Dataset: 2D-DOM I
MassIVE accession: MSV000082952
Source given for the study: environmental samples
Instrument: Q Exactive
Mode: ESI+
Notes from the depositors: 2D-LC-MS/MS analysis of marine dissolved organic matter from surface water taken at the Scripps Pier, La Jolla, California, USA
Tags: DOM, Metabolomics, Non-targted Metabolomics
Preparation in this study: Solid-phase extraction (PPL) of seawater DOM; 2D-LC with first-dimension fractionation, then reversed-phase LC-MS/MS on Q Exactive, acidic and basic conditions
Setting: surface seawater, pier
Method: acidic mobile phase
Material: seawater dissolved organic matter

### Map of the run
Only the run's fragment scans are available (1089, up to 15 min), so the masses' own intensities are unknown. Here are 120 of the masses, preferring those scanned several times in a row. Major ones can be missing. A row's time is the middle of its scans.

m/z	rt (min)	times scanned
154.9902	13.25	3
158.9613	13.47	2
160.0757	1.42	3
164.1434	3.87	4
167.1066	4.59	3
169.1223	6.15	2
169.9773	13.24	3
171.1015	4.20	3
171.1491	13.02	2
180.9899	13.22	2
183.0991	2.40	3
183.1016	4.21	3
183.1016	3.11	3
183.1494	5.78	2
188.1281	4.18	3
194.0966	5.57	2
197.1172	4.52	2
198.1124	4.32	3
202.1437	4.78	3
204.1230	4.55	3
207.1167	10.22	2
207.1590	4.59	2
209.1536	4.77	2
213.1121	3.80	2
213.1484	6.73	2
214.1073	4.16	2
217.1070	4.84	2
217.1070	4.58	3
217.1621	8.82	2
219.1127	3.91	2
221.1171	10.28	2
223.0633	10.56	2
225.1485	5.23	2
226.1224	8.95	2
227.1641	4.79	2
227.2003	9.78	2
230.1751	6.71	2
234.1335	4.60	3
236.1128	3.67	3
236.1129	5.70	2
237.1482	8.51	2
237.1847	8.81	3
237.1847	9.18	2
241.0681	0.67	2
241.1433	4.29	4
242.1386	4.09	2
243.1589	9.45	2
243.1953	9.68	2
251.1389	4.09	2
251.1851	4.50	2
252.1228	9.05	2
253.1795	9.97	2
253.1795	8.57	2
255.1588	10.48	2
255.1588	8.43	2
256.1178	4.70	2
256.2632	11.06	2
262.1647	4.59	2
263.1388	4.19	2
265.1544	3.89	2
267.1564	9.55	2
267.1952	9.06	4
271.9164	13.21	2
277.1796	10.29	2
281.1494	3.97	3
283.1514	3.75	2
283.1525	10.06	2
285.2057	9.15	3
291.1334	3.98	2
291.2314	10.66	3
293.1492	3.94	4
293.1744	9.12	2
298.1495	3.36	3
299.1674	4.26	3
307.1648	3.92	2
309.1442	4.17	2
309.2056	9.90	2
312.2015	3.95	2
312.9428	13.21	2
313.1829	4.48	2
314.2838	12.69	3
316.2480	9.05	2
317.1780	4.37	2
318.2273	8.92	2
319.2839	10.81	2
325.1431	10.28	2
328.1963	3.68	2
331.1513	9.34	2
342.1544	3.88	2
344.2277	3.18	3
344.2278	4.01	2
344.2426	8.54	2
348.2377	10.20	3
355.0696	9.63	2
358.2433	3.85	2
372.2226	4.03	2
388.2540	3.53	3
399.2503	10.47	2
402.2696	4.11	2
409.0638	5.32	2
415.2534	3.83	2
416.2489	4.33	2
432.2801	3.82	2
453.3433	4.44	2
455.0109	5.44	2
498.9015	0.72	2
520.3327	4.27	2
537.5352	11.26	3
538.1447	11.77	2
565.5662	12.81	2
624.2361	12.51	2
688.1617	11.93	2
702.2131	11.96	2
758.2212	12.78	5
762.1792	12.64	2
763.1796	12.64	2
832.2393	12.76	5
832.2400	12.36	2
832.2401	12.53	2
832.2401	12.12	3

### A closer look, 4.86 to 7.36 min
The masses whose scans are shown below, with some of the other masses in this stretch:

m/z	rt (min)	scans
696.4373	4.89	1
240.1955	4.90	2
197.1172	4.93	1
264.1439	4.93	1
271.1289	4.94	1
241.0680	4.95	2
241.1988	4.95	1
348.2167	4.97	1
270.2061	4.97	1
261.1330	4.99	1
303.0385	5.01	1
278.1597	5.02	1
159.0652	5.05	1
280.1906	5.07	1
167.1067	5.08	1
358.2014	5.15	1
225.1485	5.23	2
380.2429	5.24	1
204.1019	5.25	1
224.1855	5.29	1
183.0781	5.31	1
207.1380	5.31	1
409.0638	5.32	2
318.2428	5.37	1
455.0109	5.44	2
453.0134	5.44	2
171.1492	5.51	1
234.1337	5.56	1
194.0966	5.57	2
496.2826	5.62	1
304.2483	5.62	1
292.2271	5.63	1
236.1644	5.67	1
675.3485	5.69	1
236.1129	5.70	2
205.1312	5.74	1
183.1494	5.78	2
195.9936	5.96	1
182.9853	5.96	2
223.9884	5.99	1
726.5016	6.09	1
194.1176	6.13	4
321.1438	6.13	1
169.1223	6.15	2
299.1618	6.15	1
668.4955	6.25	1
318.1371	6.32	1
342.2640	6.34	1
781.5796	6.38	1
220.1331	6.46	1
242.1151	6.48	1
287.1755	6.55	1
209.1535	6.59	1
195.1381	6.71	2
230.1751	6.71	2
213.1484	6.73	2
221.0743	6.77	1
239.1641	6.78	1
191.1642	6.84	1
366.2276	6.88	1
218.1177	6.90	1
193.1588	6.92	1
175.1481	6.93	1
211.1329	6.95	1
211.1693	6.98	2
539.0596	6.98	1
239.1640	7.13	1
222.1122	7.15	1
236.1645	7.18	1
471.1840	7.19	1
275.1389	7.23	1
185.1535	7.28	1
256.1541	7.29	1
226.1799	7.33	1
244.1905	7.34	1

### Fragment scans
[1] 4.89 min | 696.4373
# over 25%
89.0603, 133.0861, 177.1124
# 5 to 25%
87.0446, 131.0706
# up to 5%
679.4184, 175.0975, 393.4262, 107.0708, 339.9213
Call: [M+NH4]+ of C30H62O16, probably HO-PEG15-OH, OCCOCCOCCOCCOCCOCCOCCOCCOCCOCCOCCOCCOCCOCCOCCO. Likely class: Organooxygen compounds.
Possible structures for C30H62O16 [M+NH4]+ (probability): 89% HO-PEG15-OH, OCCOCCOCCOCCOCCOCCOCCOCCOCCOCCOCCOCCOCCOCCOCCO; 11% something else
Assigned peaks: 177.1124: C8H17O4+ from *CCOCCOCCOCCO; 133.0861: C6H13O3+ from *CCOCCOCCO; 131.0706: C6H11O3+; 89.0603: C4H9O2+ from *CCOCCO; 87.0446: C4H7O2+

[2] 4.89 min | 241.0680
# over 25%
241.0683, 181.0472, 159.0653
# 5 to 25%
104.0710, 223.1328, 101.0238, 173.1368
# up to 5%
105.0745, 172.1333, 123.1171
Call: [M+Na]+ of C9H14O6, probably triacetin, CC(=O)OCC(COC(C)=O)OC(C)=O. Likely class: Glycerolipids.
Possible structures for C9H14O6 [M+Na]+ (probability): 88% triacetin, CC(=O)OCC(COC(C)=O)OC(C)=O; 12% something else
Assigned peaks: 241.0683: C9H14NaO6+ (precursor); 181.0472: C7H10NaO4+; 159.0653: C7H11O4+; 101.0238: C4H5O3+

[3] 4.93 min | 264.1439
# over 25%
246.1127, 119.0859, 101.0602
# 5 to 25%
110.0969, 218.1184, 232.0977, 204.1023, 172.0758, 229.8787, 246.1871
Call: Best ion formula, uncertain: C11H22NO6+. This spectrum alone may not be enough to confirm it.

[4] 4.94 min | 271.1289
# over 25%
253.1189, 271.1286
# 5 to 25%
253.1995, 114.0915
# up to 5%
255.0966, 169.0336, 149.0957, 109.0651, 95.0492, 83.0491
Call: Best ion formula, uncertain: C12H19N2O5+.
Assigned peaks: 271.1286: C12H19N2O5+ (precursor); 253.1189: C12H17N2O4+; 114.0915: C6H12NO+

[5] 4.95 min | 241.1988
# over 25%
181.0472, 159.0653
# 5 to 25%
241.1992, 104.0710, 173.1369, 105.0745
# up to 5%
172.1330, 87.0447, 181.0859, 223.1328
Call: The ion is C14H26NO2+. What was isolated is the M+1 isotope of that ion.

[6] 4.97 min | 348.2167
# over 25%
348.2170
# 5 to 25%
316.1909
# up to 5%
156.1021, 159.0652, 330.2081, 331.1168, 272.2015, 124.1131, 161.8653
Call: The ion is C20H30NO4+.
Possible structures for C20H29NO4 [M+H]+ (probability): 8% COC1CCC2(C)C=NC3C4CC2C13C1CC2C(O)CC4(O)C1C2O (in silico); 3% COC12CCC(OCC(=O)O)CC1N(CCCc1ccccc1)CC2; 89% something else
Assigned peaks: 348.2170: C20H30NO4+ (precursor); 316.1909: C19H26NO3+; 272.2015: C18H26NO+; 159.0652: C7H11O4+; 156.1021: C8H14NO2+; 124.1131: C8H14N+

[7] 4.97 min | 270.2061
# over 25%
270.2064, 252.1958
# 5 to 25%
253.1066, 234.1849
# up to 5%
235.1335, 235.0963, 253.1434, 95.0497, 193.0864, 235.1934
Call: Best ion formula, uncertain: C15H28NO3+.
Assigned peaks: 270.2064: C15H28NO3+ (precursor); 252.1958: C15H26NO2+; 234.1849: C15H24NO+; 95.0497: C6H7O+

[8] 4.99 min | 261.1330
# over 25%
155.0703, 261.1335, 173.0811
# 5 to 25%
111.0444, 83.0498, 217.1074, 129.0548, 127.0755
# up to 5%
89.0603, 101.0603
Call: Probably not a sample metabolite as such: magnesium adduct ion, MgC12H19N3O2+.

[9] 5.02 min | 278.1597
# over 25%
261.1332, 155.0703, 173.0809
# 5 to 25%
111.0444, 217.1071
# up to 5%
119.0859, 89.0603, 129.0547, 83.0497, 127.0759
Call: The ion is C12H24NO6+.
Assigned peaks: 261.1332: C12H21O6+; 217.1071: C10H17O5+; 173.0809: C8H13O4+; 119.0859: C9H11+; 111.0444: C6H7O2+

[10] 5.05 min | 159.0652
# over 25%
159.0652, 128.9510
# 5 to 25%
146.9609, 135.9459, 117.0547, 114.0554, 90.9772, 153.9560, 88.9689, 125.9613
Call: Best ion formula, uncertain: C7H11O4+. Possibly formed in the source.

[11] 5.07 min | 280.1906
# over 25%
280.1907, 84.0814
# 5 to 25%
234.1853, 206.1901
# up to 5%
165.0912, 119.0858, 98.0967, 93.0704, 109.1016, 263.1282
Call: The ion is C16H26NO3+.
Assigned peaks: 280.1907: C16H26NO3+ (precursor); 234.1853: C15H24NO+; 206.1901: C14H24N+; 165.0912: C10H13O2+; 119.0858: C9H11+; 109.1016: C8H13+; 98.0967: C6H12N+; 93.0704: C7H9+; 84.0814: C5H10N+

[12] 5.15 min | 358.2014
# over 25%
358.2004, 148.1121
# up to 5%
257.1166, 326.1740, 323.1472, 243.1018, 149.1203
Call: The ion is C21H28NO4+.
Assigned peaks: 358.2004: C21H28NO4+ (precursor); 148.1121: C10H14N+

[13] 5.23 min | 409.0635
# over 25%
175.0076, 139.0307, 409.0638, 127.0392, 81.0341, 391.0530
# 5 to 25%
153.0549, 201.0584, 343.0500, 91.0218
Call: Best formula C14H10F2N8O3S as [M+H]+; not identified further.
Assigned peaks: 409.0638: C14H11F2N8O3S+ (precursor); 391.0530: C14H9F2N8O2S+; 343.0500: C13H5F2N8O2+; 201.0584: C7H7F2N4O+; 91.0218: C3H7OS+

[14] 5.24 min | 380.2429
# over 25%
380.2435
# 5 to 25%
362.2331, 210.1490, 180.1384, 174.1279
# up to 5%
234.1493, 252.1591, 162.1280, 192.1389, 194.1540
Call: The ion is C21H34NO5+.
Assigned peaks: 380.2435: C21H34NO5+ (precursor); 362.2331: C21H32NO4+; 252.1591: C14H22NO3+; 234.1493: C14H20NO2+; 210.1490: C12H20NO2+; 194.1540: C12H20NO+; 192.1389: C12H18NO+; 180.1384: C11H18NO+; 174.1279: C12H16N+; 162.1280: C11H16N+

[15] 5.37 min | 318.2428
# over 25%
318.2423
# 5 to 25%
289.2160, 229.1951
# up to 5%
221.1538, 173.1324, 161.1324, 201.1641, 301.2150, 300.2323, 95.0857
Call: Likely formula C20H31NO2 ([M+H]+, ion C20H32NO2+).
Assigned peaks: 318.2423: C20H32NO2+ (precursor); 300.2323: C20H30NO+; 289.2160: C19H29O2+; 229.1951: C17H25+; 221.1538: C14H21O2+; 201.1641: C15H21+; 173.1324: C13H17+; 161.1324: C12H17+; 95.0857: C7H11+

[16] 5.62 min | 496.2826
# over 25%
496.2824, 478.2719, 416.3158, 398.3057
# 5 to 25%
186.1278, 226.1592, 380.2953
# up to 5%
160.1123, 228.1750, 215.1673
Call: Precursor loses H2O to 478.2719, H3PO4 to 398.3057. Formula candidates: C26H43NO6P+, score 0.81. If C26H43NO6P+: peaks explained: 478.2719 C26H41NO5P+, 416.3158 C26H42NO3+, 398.3057 C26H40NO2+, 228.1750 C16H22N+, 226.1592 C16H20N+, 186.1278 C13H16N+, 160.1123 C11H14N+.

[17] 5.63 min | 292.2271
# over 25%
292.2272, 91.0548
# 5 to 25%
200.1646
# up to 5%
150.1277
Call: Likely formula C18H29NO2 ([M+H]+, ion C18H30NO2+).
Assigned peaks: 292.2272: C18H30NO2+ (precursor); 200.1646: C11H22NO2+; 150.1277: C10H16N+; 91.0548: C7H7+

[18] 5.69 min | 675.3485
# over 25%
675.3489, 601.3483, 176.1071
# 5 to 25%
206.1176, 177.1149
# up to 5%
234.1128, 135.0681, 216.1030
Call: Precursor loses C2H2O3 to 601.3483. Formula candidates: C35H51N2O11+, score 0.31.

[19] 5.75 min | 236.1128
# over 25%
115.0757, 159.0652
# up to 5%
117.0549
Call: The ion is C9H18NO6+.
Assigned peaks: 159.0652: C7H11O4+; 115.0757: C6H11O2+

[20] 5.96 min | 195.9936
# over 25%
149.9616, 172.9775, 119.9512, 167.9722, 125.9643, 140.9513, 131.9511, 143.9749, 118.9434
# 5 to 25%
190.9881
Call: Likely inorganic or metal-containing ion.

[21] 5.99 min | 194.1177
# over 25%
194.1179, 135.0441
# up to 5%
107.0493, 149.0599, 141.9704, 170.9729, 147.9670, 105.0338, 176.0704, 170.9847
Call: The ion is C11H16NO2+. A better scan would help confirm this.
Assigned peaks: 194.1179: C11H16NO2+ (precursor); 149.0599: C9H9O2+; 135.0441: C8H7O2+; 107.0493: C7H7O+

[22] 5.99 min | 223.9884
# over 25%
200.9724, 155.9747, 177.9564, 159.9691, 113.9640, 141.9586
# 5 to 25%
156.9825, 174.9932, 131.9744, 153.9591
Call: Likely inorganic or metal-containing ion.

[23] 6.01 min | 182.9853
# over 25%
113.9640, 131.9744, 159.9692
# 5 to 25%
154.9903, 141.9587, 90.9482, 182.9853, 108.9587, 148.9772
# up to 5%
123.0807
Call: Likely inorganic or metal-containing ion.

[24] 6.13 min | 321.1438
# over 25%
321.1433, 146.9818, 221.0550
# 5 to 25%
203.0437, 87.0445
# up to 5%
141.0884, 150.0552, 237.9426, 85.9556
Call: [M+Na]+ of C12H27O6P, probably Bis(2-butoxyethyl) hydrogen phosphate, CCCCOCCOP(=O)(O)OCCOCCCC. Likely class: Organic phosphoric acids and derivatives.
Possible structures for C12H27O6P [M+Na]+ (probability): 83% Bis(2-butoxyethyl) hydrogen phosphate, CCCCOCCOP(=O)(O)OCCOCCCC; 17% something else
Assigned peaks: 321.1433: C12H27NaO6P+ (precursor); 221.0550: C6H15NaO5P+; 203.0437: C6H13NaO4P+; 146.9818: C2H5NaO4P+; 141.0884: C6H14NaO2+; 87.0445: C4H7O2+

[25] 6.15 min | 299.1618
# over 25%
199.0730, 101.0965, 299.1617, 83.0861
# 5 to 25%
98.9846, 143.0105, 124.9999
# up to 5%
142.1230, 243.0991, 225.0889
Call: Appears at about the same time as scan 24, and together they fit one molecule, C12H27O6P, as [M+Na]+ there and [M+H]+ here. Formula C12H27O6P, ion [M+H]+. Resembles Bis(2-butoxyethyl) hydrogen phosphate (CCCCOCCOP(=O)(O)OCCOCCCC) but not peak for peak; possibly an isomer.
Assigned peaks: 299.1617: C12H28O6P+ (precursor); 243.0991: C8H20O6P+; 199.0730: C6H16O5P+; 143.0105: C2H8O5P+; 101.0965: C6H13O+; 98.9846: H4O4P+; 83.0861: C6H11+

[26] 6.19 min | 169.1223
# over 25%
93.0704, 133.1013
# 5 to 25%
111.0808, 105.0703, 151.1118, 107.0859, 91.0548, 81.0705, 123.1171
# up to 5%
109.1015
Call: Likely formula C10H16O2 ([M+H]+, ion C10H17O2+).
Assigned peaks: 151.1118: C10H15O+; 133.1013: C10H13+; 123.1171: C9H15+; 111.0808: C7H11O+; 109.1015: C8H13+; 107.0859: C8H11+; 105.0703: C8H9+; 93.0704: C7H9+; 91.0548: C7H7+; 81.0705: C6H9+

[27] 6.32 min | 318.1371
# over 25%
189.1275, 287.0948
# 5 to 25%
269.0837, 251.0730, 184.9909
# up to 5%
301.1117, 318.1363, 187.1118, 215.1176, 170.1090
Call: Precursor loses CH5N to 287.0948. Formula candidates: C14H24NO5S+, score 0.77; C17H21ClN3O+, score 0.23. If C14H24NO5S+: peaks explained: 301.1117 C14H21O5S+, 287.0948 C13H19O5S+, 269.0837 C13H17O4S+, 189.1275 C13H17O+.

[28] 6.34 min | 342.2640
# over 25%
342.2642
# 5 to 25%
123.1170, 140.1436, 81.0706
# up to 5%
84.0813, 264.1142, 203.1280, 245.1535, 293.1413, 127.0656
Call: The ion is C19H36NO4+. Likely class: Fatty Acyls.
Assigned peaks: 342.2642: C19H36NO4+ (precursor); 203.1280: C10H19O4+; 140.1436: C9H18N+; 123.1170: C9H15+; 84.0813: C5H10N+; 81.0706: C6H9+

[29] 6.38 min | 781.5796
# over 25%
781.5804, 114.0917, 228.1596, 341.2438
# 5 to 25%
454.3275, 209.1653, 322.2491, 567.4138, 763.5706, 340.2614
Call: Precursor loses H2O to 763.5706. Small ions: 114.0917 C6H12NO+.

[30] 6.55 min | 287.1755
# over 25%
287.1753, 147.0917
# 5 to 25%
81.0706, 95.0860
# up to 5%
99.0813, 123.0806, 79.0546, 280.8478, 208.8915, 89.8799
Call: Likely formula C17H22N2O2 ([M+H]+, ion C17H23N2O2+).
Assigned peaks: 287.1753: C17H23N2O2+ (precursor); 147.0917: C9H11N2+; 99.0813: C6H11O+; 95.0860: C7H11+; 81.0706: C6H9+

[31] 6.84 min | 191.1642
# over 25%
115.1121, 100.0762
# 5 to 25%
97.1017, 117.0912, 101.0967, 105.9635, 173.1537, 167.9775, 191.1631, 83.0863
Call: Likely formula C10H22O3 ([M+H]+, ion C10H23O3+). Likely class: Organooxygen compounds.
Possible structures for C10H22O3 [M+H]+ (probability): 21% 1-(1-butoxypropan-2-yloxy)propan-2-ol, CCCCOCC(C)OCC(C)O; 79% something else
Assigned peaks: 191.1631: C10H23O3+ (precursor); 173.1537: C10H21O2+; 117.0912: C6H13O2+; 115.1121: C7H15O+; 101.0967: C6H13O+; 97.1017: C7H13+; 83.0863: C6H11+

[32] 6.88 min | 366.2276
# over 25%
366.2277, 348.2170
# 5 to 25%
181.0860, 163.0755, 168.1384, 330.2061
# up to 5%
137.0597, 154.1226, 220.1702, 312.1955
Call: The ion is C20H32NO5+.
Assigned peaks: 366.2277: C20H32NO5+ (precursor); 348.2170: C20H30NO4+; 330.2061: C20H28NO3+; 312.1955: C20H26NO2+; 220.1702: C14H22NO+; 181.0860: C10H13O3+; 168.1384: C10H18NO+; 163.0755: C10H11O2+; 154.1226: C9H16NO+; 137.0597: C8H9O2+

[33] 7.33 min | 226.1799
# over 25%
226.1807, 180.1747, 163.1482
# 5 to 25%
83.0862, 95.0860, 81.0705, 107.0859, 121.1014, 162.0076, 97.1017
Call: The ion is C13H24NO2+.
Possible structures (probability): 9% 13-amino-13-oxotridecanoic acid, NC(=O)CCCCCCCCCCCC(=O)O as [M+H-H2O]+ (in silico); 3% azacyclotetradecane-2,14-dione, O=C1CCCCCCCCCCCC(=O)N1 as [M+H]+; 3% 12-(methylamino)-12-oxododecanoic acid, CNC(=O)CCCCCCCCCCC(=O)O as [M+H-H2O]+; 85% something else
Assigned peaks: 226.1807: C13H24NO2+ (precursor); 180.1747: C12H22N+; 163.1482: C12H19+; 121.1014: C9H13+; 107.0859: C8H11+; 97.1017: C7H13+; 95.0860: C7H11+; 83.0862: C6H11+; 81.0705: C6H9+

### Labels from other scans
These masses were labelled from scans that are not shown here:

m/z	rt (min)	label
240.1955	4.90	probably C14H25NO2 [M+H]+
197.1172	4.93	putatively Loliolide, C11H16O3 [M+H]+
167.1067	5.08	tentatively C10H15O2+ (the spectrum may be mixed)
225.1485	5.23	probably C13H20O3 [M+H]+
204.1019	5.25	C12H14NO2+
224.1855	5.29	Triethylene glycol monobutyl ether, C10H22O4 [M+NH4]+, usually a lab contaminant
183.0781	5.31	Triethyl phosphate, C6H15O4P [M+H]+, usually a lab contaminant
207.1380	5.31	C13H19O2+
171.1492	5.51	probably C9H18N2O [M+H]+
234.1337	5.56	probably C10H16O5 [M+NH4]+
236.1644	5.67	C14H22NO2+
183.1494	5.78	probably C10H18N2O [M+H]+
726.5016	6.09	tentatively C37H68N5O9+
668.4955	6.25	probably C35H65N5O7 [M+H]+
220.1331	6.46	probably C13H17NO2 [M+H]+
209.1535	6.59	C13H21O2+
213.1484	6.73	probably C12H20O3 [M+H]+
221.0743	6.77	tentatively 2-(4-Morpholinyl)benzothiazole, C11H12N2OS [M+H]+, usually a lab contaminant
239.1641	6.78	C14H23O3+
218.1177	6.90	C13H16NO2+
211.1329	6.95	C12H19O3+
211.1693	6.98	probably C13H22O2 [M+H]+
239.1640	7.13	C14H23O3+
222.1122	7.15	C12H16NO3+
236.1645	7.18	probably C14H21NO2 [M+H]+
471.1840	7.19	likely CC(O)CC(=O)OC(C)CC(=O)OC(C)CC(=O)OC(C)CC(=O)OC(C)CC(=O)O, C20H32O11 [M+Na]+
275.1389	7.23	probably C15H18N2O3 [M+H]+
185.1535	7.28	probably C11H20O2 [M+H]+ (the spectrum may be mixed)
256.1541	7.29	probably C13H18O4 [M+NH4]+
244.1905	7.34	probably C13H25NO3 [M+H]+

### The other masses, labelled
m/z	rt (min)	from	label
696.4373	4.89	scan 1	likely HO-PEG15-OH, C30H62O16 [M+NH4]+, usually a lab contaminant
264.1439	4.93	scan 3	tentatively C11H22NO6+
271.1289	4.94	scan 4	tentatively C12H19N2O5+
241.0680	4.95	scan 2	likely triacetin, C9H14O6 [M+Na]+
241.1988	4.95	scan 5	perhaps an isotope peak of C14H26NO2+
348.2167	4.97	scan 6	C20H30NO4+
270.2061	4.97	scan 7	tentatively C15H28NO3+
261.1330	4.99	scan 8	probably a magnesium adduct ion
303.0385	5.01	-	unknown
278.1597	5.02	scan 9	C12H24NO6+
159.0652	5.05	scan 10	tentatively C7H11O4+
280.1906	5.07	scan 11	C16H26NO3+
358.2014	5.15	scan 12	C21H28NO4+
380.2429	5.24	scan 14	C21H34NO5+
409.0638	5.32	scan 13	probably C14H10F2N8O3S [M+H]+
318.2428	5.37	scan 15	probably C20H31NO2 [M+H]+
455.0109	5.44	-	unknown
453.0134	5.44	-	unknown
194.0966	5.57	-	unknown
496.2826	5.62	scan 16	unknown
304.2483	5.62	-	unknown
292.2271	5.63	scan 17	probably C18H29NO2 [M+H]+
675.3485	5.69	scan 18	unknown
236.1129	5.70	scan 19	C9H18NO6+
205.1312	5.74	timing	probably [M+Na]+ of the molecule that gives 183.1494 (C10H18N2O)
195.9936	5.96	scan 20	probably an inorganic or metal-containing ion
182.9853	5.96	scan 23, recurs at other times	probably an inorganic or metal-containing ion (perhaps background, or a peak's tail)
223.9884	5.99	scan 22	probably an inorganic or metal-containing ion
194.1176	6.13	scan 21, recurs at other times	probably C11H16NO2+ (perhaps background, or a peak's tail)
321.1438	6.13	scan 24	likely Bis(2-butoxyethyl) hydrogen phosphate, C12H27O6P [M+Na]+, usually a lab contaminant
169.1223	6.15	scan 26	probably C10H16O2 [M+H]+
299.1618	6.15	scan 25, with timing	probably [M+H]+ of the molecule that gives 321.1438 (likely Bis(2-butoxyethyl) hydrogen phosphate), usually a lab contaminant
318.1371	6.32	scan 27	unknown
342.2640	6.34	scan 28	C19H36NO4+
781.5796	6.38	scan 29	unknown
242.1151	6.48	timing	probably [M+Na]+ of the molecule that gives 220.1331 (C13H17NO2)
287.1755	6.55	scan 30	probably C17H22N2O2 [M+H]+
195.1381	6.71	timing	probably [M+H-H2O]+ of the molecule that gives 213.1484 (C12H20O3)
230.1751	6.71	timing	probably [M+NH4]+ of the molecule that gives 213.1484 (C12H20O3)
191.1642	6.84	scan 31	probably C10H22O3 [M+H]+
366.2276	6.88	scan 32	C20H32NO5+
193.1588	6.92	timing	probably [M+H-H2O]+ of the molecule that gives 211.1693 (C13H22O2)
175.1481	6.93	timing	probably [M+H-2H2O]+ of the molecule that gives 211.1693 (C13H22O2)
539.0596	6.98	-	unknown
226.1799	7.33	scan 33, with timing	probably [M+H-H2O]+ of the molecule that gives 244.1905 (C13H25NO3)

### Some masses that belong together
- At 5.78 min, 2 masses probably come from one molecule, C10H18N2O: 183.1494 [M+H]+ and 205.1312 [M+Na]+.
- At 6.13 min, 2 masses probably come from one molecule, likely Bis(2-butoxyethyl) hydrogen phosphate (C12H27O6P), usually a lab contaminant: 321.1438 [M+Na]+ and 299.1618 [M+H]+.
- At 6.46 min, 2 masses probably come from one molecule, C13H17NO2: 220.1331 [M+H]+ and 242.1151 [M+Na]+.
- At 6.73 min, 3 masses probably come from one molecule, C12H20O3: 213.1484 [M+H]+, 230.1751 [M+NH4]+ and 195.1381 [M+H-H2O]+.
- At 6.98 min, 3 masses probably come from one molecule, C13H22O2: 211.1693 [M+H]+, 193.1588 [M+H-H2O]+ and 175.1481 [M+H-2H2O]+.
- At 7.34 min, 2 masses probably come from one molecule, C13H25NO3: 244.1905 [M+H]+ and 226.1799 [M+H-H2O]+.